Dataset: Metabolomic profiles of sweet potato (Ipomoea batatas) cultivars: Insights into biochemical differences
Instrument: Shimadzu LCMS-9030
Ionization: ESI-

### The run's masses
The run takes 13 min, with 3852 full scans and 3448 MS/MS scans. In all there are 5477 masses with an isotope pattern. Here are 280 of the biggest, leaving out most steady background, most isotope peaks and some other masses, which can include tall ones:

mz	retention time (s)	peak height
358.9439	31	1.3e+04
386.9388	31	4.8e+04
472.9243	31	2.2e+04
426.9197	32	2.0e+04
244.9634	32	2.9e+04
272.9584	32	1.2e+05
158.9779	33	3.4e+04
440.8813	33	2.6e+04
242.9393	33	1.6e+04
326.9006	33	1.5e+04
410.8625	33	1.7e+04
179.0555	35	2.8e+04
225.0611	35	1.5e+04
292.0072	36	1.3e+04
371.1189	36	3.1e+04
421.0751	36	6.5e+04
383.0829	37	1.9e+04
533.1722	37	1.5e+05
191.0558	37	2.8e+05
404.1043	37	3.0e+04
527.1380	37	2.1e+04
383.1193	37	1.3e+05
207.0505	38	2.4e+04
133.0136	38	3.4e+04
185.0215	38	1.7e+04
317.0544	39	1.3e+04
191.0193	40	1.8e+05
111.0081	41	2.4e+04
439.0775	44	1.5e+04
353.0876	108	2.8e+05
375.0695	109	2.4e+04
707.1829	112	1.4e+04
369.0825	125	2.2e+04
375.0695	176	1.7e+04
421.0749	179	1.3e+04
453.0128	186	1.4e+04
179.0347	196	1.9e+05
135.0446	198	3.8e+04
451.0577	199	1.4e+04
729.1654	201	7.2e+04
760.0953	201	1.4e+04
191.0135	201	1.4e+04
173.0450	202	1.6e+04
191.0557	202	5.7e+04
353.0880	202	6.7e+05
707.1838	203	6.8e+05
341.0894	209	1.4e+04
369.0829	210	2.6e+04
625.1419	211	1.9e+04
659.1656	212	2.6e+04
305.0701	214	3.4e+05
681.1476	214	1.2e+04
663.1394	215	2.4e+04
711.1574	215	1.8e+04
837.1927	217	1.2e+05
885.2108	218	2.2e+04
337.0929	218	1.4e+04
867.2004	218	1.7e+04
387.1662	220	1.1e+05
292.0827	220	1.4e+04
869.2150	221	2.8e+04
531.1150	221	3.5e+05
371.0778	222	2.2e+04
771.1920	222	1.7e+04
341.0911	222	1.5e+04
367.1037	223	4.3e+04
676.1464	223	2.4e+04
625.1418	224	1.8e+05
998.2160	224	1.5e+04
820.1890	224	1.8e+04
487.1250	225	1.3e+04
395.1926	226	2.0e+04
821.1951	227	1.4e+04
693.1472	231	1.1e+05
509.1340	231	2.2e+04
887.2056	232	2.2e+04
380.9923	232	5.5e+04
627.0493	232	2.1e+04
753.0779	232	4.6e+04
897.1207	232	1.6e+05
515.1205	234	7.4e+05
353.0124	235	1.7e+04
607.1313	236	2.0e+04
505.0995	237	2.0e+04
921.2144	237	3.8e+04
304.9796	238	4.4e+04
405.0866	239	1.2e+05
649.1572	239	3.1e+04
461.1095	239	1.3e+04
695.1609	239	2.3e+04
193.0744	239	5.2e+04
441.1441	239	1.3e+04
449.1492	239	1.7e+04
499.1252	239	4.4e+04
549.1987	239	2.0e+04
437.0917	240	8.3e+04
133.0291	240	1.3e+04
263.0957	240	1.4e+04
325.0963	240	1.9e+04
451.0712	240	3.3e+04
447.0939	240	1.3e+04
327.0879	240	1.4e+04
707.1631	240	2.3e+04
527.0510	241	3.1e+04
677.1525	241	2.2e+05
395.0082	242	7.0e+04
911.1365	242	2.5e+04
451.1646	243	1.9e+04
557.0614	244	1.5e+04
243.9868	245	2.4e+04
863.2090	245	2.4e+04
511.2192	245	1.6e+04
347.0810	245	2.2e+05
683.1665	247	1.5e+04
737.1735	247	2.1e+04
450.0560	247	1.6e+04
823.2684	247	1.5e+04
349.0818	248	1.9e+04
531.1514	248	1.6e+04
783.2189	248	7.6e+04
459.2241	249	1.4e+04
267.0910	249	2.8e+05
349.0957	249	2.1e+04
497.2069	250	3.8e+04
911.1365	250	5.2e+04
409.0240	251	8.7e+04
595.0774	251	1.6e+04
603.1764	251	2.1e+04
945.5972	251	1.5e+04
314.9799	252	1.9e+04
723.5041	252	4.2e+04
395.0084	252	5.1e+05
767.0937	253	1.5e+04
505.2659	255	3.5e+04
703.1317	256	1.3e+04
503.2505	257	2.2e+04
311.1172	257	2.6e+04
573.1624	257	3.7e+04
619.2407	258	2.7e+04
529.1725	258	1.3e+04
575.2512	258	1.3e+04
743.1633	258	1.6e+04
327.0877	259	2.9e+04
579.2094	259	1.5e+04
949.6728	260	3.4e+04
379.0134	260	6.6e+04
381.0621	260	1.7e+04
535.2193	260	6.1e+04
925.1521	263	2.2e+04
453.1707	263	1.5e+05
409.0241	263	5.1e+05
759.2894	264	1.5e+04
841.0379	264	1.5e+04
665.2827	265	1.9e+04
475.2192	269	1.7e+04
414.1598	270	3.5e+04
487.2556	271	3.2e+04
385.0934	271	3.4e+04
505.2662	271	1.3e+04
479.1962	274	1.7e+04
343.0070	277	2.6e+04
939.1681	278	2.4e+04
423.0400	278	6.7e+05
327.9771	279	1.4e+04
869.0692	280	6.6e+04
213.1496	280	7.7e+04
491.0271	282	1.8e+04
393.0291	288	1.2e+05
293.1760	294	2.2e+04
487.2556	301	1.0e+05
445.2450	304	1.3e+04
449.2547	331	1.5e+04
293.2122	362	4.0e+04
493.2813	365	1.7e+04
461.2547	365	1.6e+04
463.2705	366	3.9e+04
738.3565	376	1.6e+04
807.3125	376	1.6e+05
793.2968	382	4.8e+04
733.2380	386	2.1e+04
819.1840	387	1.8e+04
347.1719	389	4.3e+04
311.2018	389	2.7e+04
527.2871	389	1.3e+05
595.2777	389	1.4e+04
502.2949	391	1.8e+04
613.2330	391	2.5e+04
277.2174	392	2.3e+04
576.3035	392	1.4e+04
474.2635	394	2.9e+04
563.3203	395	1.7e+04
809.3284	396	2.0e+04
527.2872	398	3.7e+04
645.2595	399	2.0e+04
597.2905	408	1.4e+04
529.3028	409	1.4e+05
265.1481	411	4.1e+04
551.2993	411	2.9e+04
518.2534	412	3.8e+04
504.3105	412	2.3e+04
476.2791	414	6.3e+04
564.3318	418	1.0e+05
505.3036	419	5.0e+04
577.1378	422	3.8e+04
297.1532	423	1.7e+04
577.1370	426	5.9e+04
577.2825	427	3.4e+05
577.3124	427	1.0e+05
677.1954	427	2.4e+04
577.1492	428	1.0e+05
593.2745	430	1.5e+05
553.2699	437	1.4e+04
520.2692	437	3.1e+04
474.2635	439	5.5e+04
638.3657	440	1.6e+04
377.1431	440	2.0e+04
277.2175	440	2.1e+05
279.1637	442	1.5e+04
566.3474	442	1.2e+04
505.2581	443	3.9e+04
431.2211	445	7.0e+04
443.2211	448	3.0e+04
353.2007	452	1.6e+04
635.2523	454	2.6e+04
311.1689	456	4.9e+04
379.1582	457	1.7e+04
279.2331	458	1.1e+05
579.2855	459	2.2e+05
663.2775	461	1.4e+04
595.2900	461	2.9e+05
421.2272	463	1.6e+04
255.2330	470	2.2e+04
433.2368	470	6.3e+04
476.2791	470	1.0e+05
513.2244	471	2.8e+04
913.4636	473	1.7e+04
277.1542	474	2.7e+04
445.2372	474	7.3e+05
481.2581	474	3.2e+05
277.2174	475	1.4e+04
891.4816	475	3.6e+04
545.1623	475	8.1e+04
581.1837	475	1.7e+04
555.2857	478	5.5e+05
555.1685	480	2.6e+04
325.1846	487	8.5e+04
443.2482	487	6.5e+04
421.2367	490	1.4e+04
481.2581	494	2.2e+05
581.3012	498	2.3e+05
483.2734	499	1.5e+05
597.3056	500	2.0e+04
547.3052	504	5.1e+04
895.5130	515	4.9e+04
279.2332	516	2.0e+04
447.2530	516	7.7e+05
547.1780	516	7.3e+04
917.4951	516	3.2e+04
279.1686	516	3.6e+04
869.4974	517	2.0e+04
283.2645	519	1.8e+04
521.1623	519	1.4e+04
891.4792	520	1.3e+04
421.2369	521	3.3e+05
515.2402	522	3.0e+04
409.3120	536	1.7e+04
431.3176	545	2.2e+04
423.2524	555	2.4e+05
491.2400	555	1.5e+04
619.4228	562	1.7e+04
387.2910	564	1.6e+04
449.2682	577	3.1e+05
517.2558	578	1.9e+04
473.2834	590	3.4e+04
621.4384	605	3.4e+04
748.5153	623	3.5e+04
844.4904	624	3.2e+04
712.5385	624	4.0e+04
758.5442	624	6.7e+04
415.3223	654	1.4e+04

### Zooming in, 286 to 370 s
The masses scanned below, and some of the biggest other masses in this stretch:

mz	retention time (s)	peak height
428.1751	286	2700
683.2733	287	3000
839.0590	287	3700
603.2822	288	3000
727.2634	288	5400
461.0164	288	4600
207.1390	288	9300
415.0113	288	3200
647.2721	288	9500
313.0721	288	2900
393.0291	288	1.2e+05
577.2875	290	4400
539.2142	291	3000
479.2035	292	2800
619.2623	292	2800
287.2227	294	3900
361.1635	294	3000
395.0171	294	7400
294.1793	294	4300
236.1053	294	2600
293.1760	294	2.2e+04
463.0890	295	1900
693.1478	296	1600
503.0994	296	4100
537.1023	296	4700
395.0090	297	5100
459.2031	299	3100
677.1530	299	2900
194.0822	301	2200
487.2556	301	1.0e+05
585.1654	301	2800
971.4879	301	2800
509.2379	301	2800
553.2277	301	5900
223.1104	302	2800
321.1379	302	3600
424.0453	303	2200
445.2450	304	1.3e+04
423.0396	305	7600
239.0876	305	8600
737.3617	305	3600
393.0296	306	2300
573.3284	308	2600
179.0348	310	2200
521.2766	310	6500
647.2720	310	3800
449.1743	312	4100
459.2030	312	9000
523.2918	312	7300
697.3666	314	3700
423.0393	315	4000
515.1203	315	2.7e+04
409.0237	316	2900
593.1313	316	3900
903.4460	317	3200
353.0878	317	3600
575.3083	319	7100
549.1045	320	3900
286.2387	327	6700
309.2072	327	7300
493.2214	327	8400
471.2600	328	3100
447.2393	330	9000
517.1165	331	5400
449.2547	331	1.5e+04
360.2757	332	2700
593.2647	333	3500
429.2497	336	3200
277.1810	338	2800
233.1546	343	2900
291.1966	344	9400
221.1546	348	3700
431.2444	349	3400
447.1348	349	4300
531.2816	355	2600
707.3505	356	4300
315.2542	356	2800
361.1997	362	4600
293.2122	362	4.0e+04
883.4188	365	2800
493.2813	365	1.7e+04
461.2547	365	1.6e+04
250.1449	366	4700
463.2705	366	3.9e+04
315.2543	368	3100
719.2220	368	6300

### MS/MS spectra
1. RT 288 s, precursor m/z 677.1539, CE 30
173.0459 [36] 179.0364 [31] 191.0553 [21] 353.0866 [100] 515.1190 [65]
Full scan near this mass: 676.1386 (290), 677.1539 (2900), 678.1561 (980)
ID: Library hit: 3,4,5-tricaffeoylquinic acid; C34H30O15; [M-H]-; O=C(C=Cc1ccc(O)c(O)c1)OC1CC(O)(C(=O)O)CC(OC(=O)C=Cc2ccc(O)c(O)c2)C1OC(=O)C=Cc1ccc(O)c(O)c1. Compound class: Organic oxygen compounds / Organooxygen compounds.
Peak formulas, by exact mass: m/z 515.1190 C25H23O12-; m/z 353.0866 C16H17O9-; m/z 191.0553 C7H11O6- quinate; m/z 173.0459 C7H9O5-

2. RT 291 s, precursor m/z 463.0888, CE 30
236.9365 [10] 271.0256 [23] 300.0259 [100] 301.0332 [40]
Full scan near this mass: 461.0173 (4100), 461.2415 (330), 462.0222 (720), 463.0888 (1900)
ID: [M-H]- of C21H20O12; probably Hyperoside, O=c1c(OC2OC(CO)C(O)C(O)C2O)c(-c2ccc(O)c(O)c2)oc2cc(O)cc(O)c12 or a near isomer. Class: Flavonoids.
Peak formulas, by exact mass: m/z 301.0332 C15H9O7-; m/z 300.0259 C15H8O7-•
Structure candidates for C21H20O12 [M-H]-, most likely first: Hyperoside, O=c1c(OC2OC(CO)C(O)C(O)C2O)c(-c2ccc(O)c(O)c2)oc2cc(O)cc(O)c12 0.28; Isoquercitroside, O=c1c(OC2OC(C(O)CO)C(O)C2O)c(-c2ccc(O)c(O)c2)oc2cc(O)cc(O)c12 0.09; something else 0.63

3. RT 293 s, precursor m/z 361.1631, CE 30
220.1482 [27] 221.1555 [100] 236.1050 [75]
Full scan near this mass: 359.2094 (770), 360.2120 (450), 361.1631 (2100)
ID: Tentatively CC(C)(C)C1=CC(O)(CCC(=O)O)C=C(C(C)(C)C)C1=O (C17H26O4, [M-H+HCOONa]-). This ion alone may not settle the call.
Peak formulas, by exact mass: m/z 236.1050 C13H16O4-•; m/z 221.1555 C14H21O2-

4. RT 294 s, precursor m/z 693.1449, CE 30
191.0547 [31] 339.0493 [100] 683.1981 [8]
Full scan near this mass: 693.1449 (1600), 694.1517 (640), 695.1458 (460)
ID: C34H29O16-; most likely C34H30O16 as [M-H]-. No structure assigned. A better scan would help confirm this.
Peak formulas, by exact mass: m/z 339.0493 C18H11O7-; m/z 191.0547 C7H11O6-

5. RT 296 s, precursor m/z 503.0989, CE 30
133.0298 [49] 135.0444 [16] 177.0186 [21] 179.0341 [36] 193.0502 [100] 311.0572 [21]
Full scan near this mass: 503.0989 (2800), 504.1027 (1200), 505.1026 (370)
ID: Formula candidates: C27H19O10- 0.46.

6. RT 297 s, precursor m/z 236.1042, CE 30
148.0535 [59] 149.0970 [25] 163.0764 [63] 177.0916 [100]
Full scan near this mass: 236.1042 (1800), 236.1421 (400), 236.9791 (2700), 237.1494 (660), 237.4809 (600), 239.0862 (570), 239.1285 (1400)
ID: Elutes with scan 3, which has this ion among its fragments, so it may be a piece formed before the scan. Without that clue: C11H14N3O3-; most likely C11H15N3O3 as [M-H]-. No structure assigned.
Peak formulas, by exact mass: m/z 163.0764 C10H11O2- (CH3N3O lost); m/z 149.0970 C10H13O- (CHN3O2 lost); m/z 148.0535 C9H8O2-•

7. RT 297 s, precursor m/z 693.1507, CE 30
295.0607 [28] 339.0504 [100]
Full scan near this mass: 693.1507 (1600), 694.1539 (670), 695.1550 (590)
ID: C34H29O16-; most likely C34H30O16 as [M-H]-. No structure assigned. A better scan would help confirm this.
Peak formulas, by exact mass: m/z 339.0504 C18H11O7-; m/z 295.0607 C17H11O5-

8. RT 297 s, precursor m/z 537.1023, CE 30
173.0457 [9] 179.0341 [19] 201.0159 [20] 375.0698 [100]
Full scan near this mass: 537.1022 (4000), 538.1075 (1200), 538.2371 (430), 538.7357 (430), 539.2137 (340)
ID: [M+Na-2H]- of C25H24O12, probably 3,4-di-O-caffeoylquinic acid, O=C(C=Cc1ccc(O)c(O)c1)OC1CC(O)(C(=O)O)CC(O)C1OC(=O)C=Cc1ccc(O)c(O)c1. Class: Organooxygen compounds. This ion alone may not settle the call.
Peak formulas, by exact mass: m/z 201.0159 C9H6NaO4-; m/z 179.0341 C9H7O4- caffeate; m/z 173.0457 C7H9O5-

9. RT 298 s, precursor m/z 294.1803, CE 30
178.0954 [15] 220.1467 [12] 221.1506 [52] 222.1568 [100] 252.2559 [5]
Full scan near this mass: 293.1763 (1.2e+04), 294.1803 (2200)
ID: Tentative composition C17H25O4-. What was isolated is the M+1 isotope of that ion.

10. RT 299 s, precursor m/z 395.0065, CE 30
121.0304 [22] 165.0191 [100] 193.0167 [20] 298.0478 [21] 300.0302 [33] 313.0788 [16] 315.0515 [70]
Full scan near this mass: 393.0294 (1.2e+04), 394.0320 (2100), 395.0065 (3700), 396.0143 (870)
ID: C16H11O10S-; most likely C16H12O10S as [M-H]-. No structure assigned. Class: Flavonoids.
Peak formulas, by exact mass: m/z 315.0515 C16H11O7- (SO3 lost); m/z 298.0478 C16H10O6-•; m/z 165.0191 C8H5O4-
Structure candidates for C16H12O10S [M-H]-, most likely first: Rhamnetin 3-O-sulfate, COc1cc(O)c2c(=O)c(OS(=O)(=O)O)c(-c3ccc(O)c(O)c3)oc2c1 0.07; COc1cc(O)c2c(=O)c(O)c(-c3ccc(O)c(OS(=O)(=O)O)c3)oc2c1 (in silico) 0.07; something else 0.86

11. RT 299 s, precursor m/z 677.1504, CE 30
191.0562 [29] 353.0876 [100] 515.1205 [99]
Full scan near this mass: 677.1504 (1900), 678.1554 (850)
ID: Tentative composition C34H29O15-.
Peak formulas, by exact mass: m/z 515.1205 C25H23O12-; m/z 353.0876 C16H17O9-; m/z 191.0562 C7H11O6-
Structure candidates for C34H30O15 [M-H]-, most likely first: 3,4,5-tricaffeoylquinic acid, O=C(C=Cc1ccc(O)c(O)c1)OC1CC(O)(C(=O)O)CC(OC(=O)C=Cc2ccc(O)c(O)c2)C1OC(=O)C=Cc1ccc(O)c(O)c1 0.48; 1,3,5-Tricaffeoylquinic acid, O=C(C=Cc1ccc(O)c(O)c1)OC1CC(OC(=O)C=Cc2ccc(O)c(O)c2)(C(=O)O)CC(OC(=O)C=Cc2ccc(O)c(O)c2)C1O 0.14; something else 0.38

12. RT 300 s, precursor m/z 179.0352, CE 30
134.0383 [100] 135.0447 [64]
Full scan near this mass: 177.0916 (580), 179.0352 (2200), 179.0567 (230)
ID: Composition C9H7O4-; not identified further.

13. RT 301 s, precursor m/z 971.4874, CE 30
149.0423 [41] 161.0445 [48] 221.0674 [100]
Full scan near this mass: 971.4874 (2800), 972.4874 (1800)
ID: Tentative composition C48H75O20-.
Peak formulas, by exact mass: m/z 221.0674 C8H13O7-; m/z 161.0445 C6H9O5-
Structure candidates for C47H74O18 [M+HCOO]-, most likely first: COC1OC(OC2C(C(=O)O)OC(OC3CCC4(C)C(CCC5(C)C4CC=C4C6CC(C)(C)CCC6(C(=O)OC6OC(CO)C(O)C(O)C6O)CCC45C)C3(C)C)C(O)C2O)C(O)C1O 0.12; something else 0.88

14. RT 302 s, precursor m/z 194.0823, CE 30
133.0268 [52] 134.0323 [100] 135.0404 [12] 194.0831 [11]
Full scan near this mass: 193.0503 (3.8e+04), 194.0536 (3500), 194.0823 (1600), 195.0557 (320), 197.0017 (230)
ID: C10H12NO3-; most likely C10H13NO3 as [M-H]-. No structure assigned. Much of the strong signal is not assigned to this ion. The spectrum may be mixed.

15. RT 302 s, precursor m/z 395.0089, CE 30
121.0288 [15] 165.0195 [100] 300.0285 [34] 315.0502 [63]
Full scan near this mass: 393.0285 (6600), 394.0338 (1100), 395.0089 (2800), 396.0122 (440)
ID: C16H11O10S-; most likely C16H12O10S as [M-H]-. No structure assigned. Class: Flavonoids.
Peak formulas, by exact mass: m/z 315.0502 C16H11O7- (SO3 lost); m/z 300.0285 C15H8O7-•; m/z 165.0195 C8H5O4-; m/z 121.0288 C7H5O2-
Structure candidates for C16H12O10S [M-H]-, most likely first: Rhamnetin 3-O-sulfate, COc1cc(O)c2c(=O)c(OS(=O)(=O)O)c(-c3ccc(O)c(O)c3)oc2c1 0.07; COc1cc(O)c2c(=O)c(O)c(-c3ccc(O)c(OS(=O)(=O)O)c3)oc2c1 (in silico) 0.07; something else 0.86

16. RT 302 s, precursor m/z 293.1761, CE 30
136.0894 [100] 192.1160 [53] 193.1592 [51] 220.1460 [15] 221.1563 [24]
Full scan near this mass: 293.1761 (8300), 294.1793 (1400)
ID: Elutes with scan 3, and together they fit one molecule, C17H26O4, as [M-H+HCOONa]- there and [M-H]- here. Tentatively CC(C)(C)C1=CC(O)(CCC(=O)O)C=C(C(C)(C)C)C1=O (C17H26O4, [M-H]-). Class: Prenol lipids.
Peak formulas, by exact mass: m/z 220.1460 C14H20O2-•; m/z 193.1592 C13H21O-; m/z 192.1160 C12H16O2-•; m/z 136.0894 C9H12O-•
Structure candidates for C17H26O4 [M-H]-, most likely first: CC(C)(C)C1=CC(O)(CCC(=O)O)C=C(C(C)(C)C)C1=O 0.62; 2-(3,5-ditert-butyl-4-hydroxyphenoxy)propanoic acid, CC(Oc1cc(C(C)(C)C)c(O)c(C(C)(C)C)c1)C(=O)O 0.07; something else 0.31

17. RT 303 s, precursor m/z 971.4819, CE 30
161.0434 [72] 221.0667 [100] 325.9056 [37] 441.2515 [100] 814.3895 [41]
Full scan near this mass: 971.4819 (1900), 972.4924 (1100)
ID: Tentative composition C48H75O20-. A better scan would help confirm this.

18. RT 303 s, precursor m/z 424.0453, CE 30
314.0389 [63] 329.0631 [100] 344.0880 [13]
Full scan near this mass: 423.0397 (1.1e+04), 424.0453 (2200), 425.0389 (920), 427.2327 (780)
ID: Tentative composition C18H15O10S-. What was isolated is the M+1 isotope of that ion.

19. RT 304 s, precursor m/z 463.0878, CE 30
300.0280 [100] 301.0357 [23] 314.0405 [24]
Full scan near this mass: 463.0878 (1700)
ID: C21H19O12-; most likely C21H20O12 as [M-H]-. No structure assigned. Class: Flavonoids.
Peak formulas, by exact mass: m/z 301.0357 C15H9O7-; m/z 300.0280 C15H8O7-•
Structure candidates for C21H20O12 [M-H]-, most likely first: Hyperoside, O=c1c(OC2OC(CO)C(O)C(O)C2O)c(-c2ccc(O)c(O)c2)oc2cc(O)cc(O)c12 0.27; Isoquercitroside, O=c1c(OC2OC(C(O)CO)C(O)C2O)c(-c2ccc(O)c(O)c2)oc2cc(O)cc(O)c12 0.07; Isoquercetrin, O=c1c(OCC2OC(O)C(O)C(O)C2O)c(-c2ccc(O)c(O)c2)oc2cc(O)cc(O)c12 0.03; something else 0.63

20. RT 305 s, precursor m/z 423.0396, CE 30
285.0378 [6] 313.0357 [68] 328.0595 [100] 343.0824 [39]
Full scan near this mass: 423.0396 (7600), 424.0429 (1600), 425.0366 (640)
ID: C18H15O10S-; most likely C18H16O10S as [M-H]-. No structure assigned. Class: Flavonoids.
Peak formulas, by exact mass: m/z 343.0824 C18H15O7- (SO3 lost); m/z 328.0595 C17H12O7-•; m/z 313.0357 C16H9O7-
Structure candidates for C18H16O10S [M-H]-, most likely first: Mikanin 3-O-sulfate, COc1ccc(-c2oc3cc(OC)c(OC)c(O)c3c(=O)c2OS(=O)(=O)O)cc1 0.06; Quercetin 7,3',4'-trimethyl ether 3-sulfate, COc1cc(O)c2c(=O)c(OS(=O)(=O)O)c(-c3ccc(OC)c(OC)c3)oc2c1 0.04; COc1ccc(-c2oc3cc(OS(=O)(=O)O)c(OC)c(O)c3c(=O)c2OC)cc1 (in silico) 0.04; something else 0.86

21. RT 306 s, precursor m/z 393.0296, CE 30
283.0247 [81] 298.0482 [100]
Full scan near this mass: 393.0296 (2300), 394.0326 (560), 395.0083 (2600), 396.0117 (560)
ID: C17H13O9S-; most likely C17H14O9S as [M-H]-. No structure assigned.
Peak formulas, by exact mass: m/z 298.0482 C16H10O6-•
Structure candidates for C17H14O9S [M-H]-, most likely first: Kaempferol 7,4'-dimethyl ether 3-O-sulfate, COc1ccc(-c2oc3cc(OC)cc(O)c3c(=O)c2OS(=O)(=O)O)cc1 0.13; COc1ccc(-c2cc(=O)c3c(O)cc(OC)c(OS(=O)(=O)O)c3o2)cc1 0.05; something else 0.82

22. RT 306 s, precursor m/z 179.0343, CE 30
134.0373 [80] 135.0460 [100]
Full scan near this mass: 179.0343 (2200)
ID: Composition C9H7O4-; not identified further. May be an in-source fragment.

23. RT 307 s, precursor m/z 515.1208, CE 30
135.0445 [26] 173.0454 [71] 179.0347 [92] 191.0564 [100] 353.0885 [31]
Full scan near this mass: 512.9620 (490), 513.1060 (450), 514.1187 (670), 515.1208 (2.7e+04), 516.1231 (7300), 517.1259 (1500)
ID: Neutral formula C25H24O12 ([M-H]-); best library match 3,4-di-O-caffeoylquinic acid, SMILES O=C(C=Cc1ccc(O)c(O)c1)OC1C(O)CC(O)(C(=O)O)CC1OC(=O)C=Cc1ccc(O)c(O)c1. The spectrum does not separate it from Isochlorogenic acid A (O=C(C=Cc1ccc(O)c(O)c1)OC1CC(O)(C(=O)O)CC(OC(=O)C=Cc2ccc(O)c(O)c2)C1O). (Organic oxygen compounds > Organooxygen compounds).
Peak formulas, by exact mass: m/z 353.0885 C16H17O9-; m/z 191.0564 C7H11O6-; m/z 179.0347 C9H7O4-; m/z 173.0454 C7H9O5-; m/z 135.0445 C8H7O2-

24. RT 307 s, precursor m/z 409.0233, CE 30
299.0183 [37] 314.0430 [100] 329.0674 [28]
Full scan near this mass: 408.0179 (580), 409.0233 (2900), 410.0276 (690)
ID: C17H13O10S-; most likely C17H14O10S as [M-H]-. No structure assigned. Class: Flavonoids.
Peak formulas, by exact mass: m/z 329.0674 C17H13O7- (SO3 lost); m/z 314.0430 C16H10O7-•

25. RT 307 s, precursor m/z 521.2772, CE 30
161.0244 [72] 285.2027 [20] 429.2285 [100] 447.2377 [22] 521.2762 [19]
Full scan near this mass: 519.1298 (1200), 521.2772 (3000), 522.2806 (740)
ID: Composition C28H41O9-; not identified further. A better scan would help confirm this.
Peak formulas, by exact mass: m/z 521.2762 C28H41O9- (precursor); m/z 447.2377 C25H35O7- (C3H6O2 lost); m/z 429.2285 C25H33O6- (C3H8O3 lost); m/z 161.0244 C9H5O3-

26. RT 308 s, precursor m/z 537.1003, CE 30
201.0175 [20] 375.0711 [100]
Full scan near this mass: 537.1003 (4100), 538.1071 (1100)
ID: [M+Na-2H]- of C25H24O12, probably 3,4-di-O-caffeoylquinic acid, O=C(C=Cc1ccc(O)c(O)c1)OC1CC(O)(C(=O)O)CC(O)C1OC(=O)C=Cc1ccc(O)c(O)c1. Class: Organooxygen compounds. This ion alone may not settle the call.
Peak formulas, by exact mass: m/z 201.0175 C9H6NaO4-

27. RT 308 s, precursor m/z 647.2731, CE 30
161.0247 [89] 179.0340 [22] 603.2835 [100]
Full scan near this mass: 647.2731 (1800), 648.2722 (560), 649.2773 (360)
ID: C33H43O13-; most likely C33H44O13 as [M-H]-. No structure assigned.
Peak formulas, by exact mass: m/z 603.2835 C32H43O11- (CO2 lost); m/z 179.0340 C9H7O4-; m/z 161.0247 C9H5O3-

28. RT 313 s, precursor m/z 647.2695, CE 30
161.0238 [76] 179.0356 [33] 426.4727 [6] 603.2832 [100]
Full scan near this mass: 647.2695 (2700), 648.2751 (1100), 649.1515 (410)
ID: C33H43O13-; most likely C33H44O13 as [M-H]-. No structure assigned.
Peak formulas, by exact mass: m/z 603.2832 C32H43O11- (CO2 lost); m/z 179.0356 C9H7O4-; m/z 161.0238 C9H5O3-

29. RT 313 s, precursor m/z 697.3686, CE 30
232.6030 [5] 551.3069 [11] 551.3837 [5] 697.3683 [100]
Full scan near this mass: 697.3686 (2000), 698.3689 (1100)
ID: Tentative composition C32H57O16-. A better scan would help confirm this.
Peak formulas, by exact mass: m/z 697.3683 C32H57O16- (precursor); m/z 551.3069 C26H47O12-

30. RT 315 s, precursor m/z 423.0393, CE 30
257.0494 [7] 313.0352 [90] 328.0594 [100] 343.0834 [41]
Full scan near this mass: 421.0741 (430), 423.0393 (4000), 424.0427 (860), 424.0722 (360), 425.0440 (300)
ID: C18H15O10S-; most likely C18H16O10S as [M-H]-. No structure assigned. Class: Flavonoids.
Peak formulas, by exact mass: m/z 343.0834 C18H15O7- (SO3 lost); m/z 328.0594 C17H12O7-•; m/z 313.0352 C16H9O7-
Structure candidates for C18H16O10S [M-H]-, most likely first: Mikanin 3-O-sulfate, COc1ccc(-c2oc3cc(OC)c(OC)c(O)c3c(=O)c2OS(=O)(=O)O)cc1 0.06; Quercetin 7,3',4'-trimethyl ether 3-sulfate, COc1cc(O)c2c(=O)c(OS(=O)(=O)O)c(-c3ccc(OC)c(OC)c3)oc2c1 0.04; COc1ccc(-c2oc3cc(OS(=O)(=O)O)c(OC)c(O)c3c(=O)c2OC)cc1 (in silico) 0.04; something else 0.86

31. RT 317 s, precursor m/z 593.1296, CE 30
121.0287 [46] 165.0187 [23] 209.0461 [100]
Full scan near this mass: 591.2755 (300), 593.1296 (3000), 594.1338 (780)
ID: C30H25O13-; most likely C30H26O13 as [M-H]-. No structure assigned.
Peak formulas, by exact mass: m/z 209.0461 C10H9O5-; m/z 165.0187 C8H5O4-; m/z 121.0287 C7H5O2-
Structure candidates for C30H26O13 [M-H]-, most likely first: O=C(O)c1ccc(C(=O)OCCOC(=O)c2ccc(C(=O)OCCOC(=O)c3ccc(C(=O)OCCO)cc3)cc2)cc1 0.29; something else 0.71

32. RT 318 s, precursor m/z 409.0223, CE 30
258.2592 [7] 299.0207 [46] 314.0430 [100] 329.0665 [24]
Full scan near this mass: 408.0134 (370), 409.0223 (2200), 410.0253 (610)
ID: C17H13O10S-; most likely C17H14O10S as [M-H]-. No structure assigned. Class: Flavonoids.
Peak formulas, by exact mass: m/z 329.0665 C17H13O7- (SO3 lost); m/z 314.0430 C16H10O7-•

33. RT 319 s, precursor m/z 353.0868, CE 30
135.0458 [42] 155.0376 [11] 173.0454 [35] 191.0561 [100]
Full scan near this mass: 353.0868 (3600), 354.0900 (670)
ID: Chlorogenic Acid, O=C(C=Cc1ccc(O)c(O)c1)OC1CC(O)(C(=O)O)CC(O)C1O or a close isomer (C16H18O9, [M-H]-).
Peak formulas, by exact mass: m/z 191.0561 C7H11O6-; m/z 173.0454 C7H9O5-; m/z 135.0458 C8H7O2-
Structure candidates for C16H18O9 [M-H]-, most likely first: Chlorogenic Acid, O=C(C=Cc1ccc(O)c(O)c1)OC1CC(O)(C(=O)O)CC(O)C1O 0.37; Cryptochlorogenic acid, O=C(C=Cc1ccc(O)c(O)c1)OC1C(O)CC(O)(C(=O)O)CC1O 0.12; something else 0.51

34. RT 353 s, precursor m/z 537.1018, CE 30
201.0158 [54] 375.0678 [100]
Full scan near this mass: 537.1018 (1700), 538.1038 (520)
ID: [M+Na-2H]- of C25H24O12, probably 3,4-di-O-caffeoylquinic acid, O=C(C=Cc1ccc(O)c(O)c1)OC1CC(O)(C(=O)O)CC(O)C1OC(=O)C=Cc1ccc(O)c(O)c1. Class: Organooxygen compounds. This ion alone may not settle the call.
Peak formulas, by exact mass: m/z 375.0678 C16H16NaO9-; m/z 201.0158 C9H6NaO4-

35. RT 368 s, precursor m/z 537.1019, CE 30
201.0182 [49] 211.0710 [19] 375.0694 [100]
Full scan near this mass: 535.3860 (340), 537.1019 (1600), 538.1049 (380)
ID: [M+Na-2H]- of C25H24O12, probably 3,4-di-O-caffeoylquinic acid, O=C(C=Cc1ccc(O)c(O)c1)OC1CC(O)(C(=O)O)CC(O)C1OC(=O)C=Cc1ccc(O)c(O)c1. Class: Organooxygen compounds. This ion alone may not settle the call.

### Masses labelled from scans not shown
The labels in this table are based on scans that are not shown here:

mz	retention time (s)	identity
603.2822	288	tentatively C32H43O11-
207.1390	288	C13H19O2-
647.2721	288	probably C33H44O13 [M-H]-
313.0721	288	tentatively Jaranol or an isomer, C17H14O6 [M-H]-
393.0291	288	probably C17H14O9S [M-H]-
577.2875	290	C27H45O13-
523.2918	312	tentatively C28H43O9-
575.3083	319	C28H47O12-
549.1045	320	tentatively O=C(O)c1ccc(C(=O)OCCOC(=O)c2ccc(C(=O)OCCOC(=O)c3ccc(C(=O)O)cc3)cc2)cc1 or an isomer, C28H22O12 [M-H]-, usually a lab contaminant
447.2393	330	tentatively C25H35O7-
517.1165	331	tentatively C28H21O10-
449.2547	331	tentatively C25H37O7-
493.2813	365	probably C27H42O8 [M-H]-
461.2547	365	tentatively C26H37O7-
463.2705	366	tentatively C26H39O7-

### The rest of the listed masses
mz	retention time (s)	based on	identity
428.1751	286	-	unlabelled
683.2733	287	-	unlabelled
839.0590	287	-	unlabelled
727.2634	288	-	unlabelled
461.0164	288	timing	probably [M-H+HCOONa]- of the molecule that gives 393.0291 (C17H14O9S)
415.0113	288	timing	probably [M+Na-2H]- of the molecule that gives 393.0291 (C17H14O9S)
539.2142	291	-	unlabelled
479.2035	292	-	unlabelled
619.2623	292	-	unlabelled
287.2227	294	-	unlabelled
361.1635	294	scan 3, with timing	probably [M-H+HCOONa]- of the molecule that gives 293.1760 (tentatively CC(C)(C)C1=CC(O)(CCC(=O)O)C=C(C(C)(C)C)C1=O), usually a lab contaminant
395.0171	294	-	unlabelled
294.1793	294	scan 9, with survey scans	probably an isotope peak of 293.1760
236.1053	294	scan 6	probably C11H15N3O3 [M-H]-
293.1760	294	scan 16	tentatively CC(C)(C)C1=CC(O)(CCC(=O)O)C=C(C(C)(C)C)C1=O, C17H26O4 [M-H]-, usually a lab contaminant
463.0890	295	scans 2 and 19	likely Hyperoside or an isomer, C21H20O12 [M-H]-
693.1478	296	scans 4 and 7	probably C34H30O16 [M-H]-
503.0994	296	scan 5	unlabelled
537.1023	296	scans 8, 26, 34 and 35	likely 3,4-di-O-caffeoylquinic acid, C25H24O12 [M+Na-2H]-
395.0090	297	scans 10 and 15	probably C16H12O10S [M-H]-
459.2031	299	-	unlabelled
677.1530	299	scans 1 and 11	putatively 3,4,5-tricaffeoylquinic acid, C34H30O15 [M-H]-
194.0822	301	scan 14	probably C10H13NO3 [M-H]- (the spectrum may be mixed)
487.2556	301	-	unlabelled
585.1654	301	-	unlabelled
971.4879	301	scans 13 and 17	tentatively C48H75O20-
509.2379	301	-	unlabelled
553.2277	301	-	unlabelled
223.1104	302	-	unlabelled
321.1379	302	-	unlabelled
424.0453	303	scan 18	perhaps an isotope peak of C18H15O10S-
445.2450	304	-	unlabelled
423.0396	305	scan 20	probably C18H16O10S [M-H]-
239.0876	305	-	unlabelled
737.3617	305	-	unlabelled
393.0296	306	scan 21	probably C17H14O9S [M-H]-
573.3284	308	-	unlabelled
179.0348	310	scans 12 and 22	probably C9H7O4-
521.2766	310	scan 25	probably C28H41O9-
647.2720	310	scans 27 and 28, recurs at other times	probably C33H44O13 [M-H]- (perhaps background, or a peak's tail)
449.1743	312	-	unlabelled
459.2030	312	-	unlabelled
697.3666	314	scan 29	tentatively C32H57O16-
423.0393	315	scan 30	probably C18H16O10S [M-H]-
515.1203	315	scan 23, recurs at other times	putatively 3,4-di-O-caffeoylquinic acid or an isomer, C25H24O12 [M-H]- (perhaps background, or a peak's tail)
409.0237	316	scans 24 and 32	probably C17H14O10S [M-H]-
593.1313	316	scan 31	probably C30H26O13 [M-H]-
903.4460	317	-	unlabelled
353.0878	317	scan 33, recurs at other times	Chlorogenic Acid or an isomer, C16H18O9 [M-H]- (perhaps background, or a peak's tail)
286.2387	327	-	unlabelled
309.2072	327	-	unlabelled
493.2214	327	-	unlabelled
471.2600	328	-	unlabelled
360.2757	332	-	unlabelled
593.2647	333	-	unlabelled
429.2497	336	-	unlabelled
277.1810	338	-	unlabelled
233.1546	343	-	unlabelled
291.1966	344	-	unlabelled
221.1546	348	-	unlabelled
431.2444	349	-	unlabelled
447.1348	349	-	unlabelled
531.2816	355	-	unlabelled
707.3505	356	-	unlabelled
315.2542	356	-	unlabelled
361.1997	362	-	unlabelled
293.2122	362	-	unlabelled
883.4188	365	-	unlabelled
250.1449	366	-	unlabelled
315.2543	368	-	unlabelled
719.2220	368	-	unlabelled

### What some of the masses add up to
- At 288 s, 3 masses probably come from one molecule, C17H14O9S: 393.0291 [M-H]-, 415.0113 [M+Na-2H]- and 461.0164 [M-H+HCOONa]-.
- At 294 s, 2 masses probably come from one molecule, tentatively CC(C)(C)C1=CC(O)(CCC(=O)O)C=C(C(C)(C)C)C1=O (C17H26O4), usually a lab contaminant: 293.1760 [M-H]- and 361.1635 [M-H+HCOONa]-.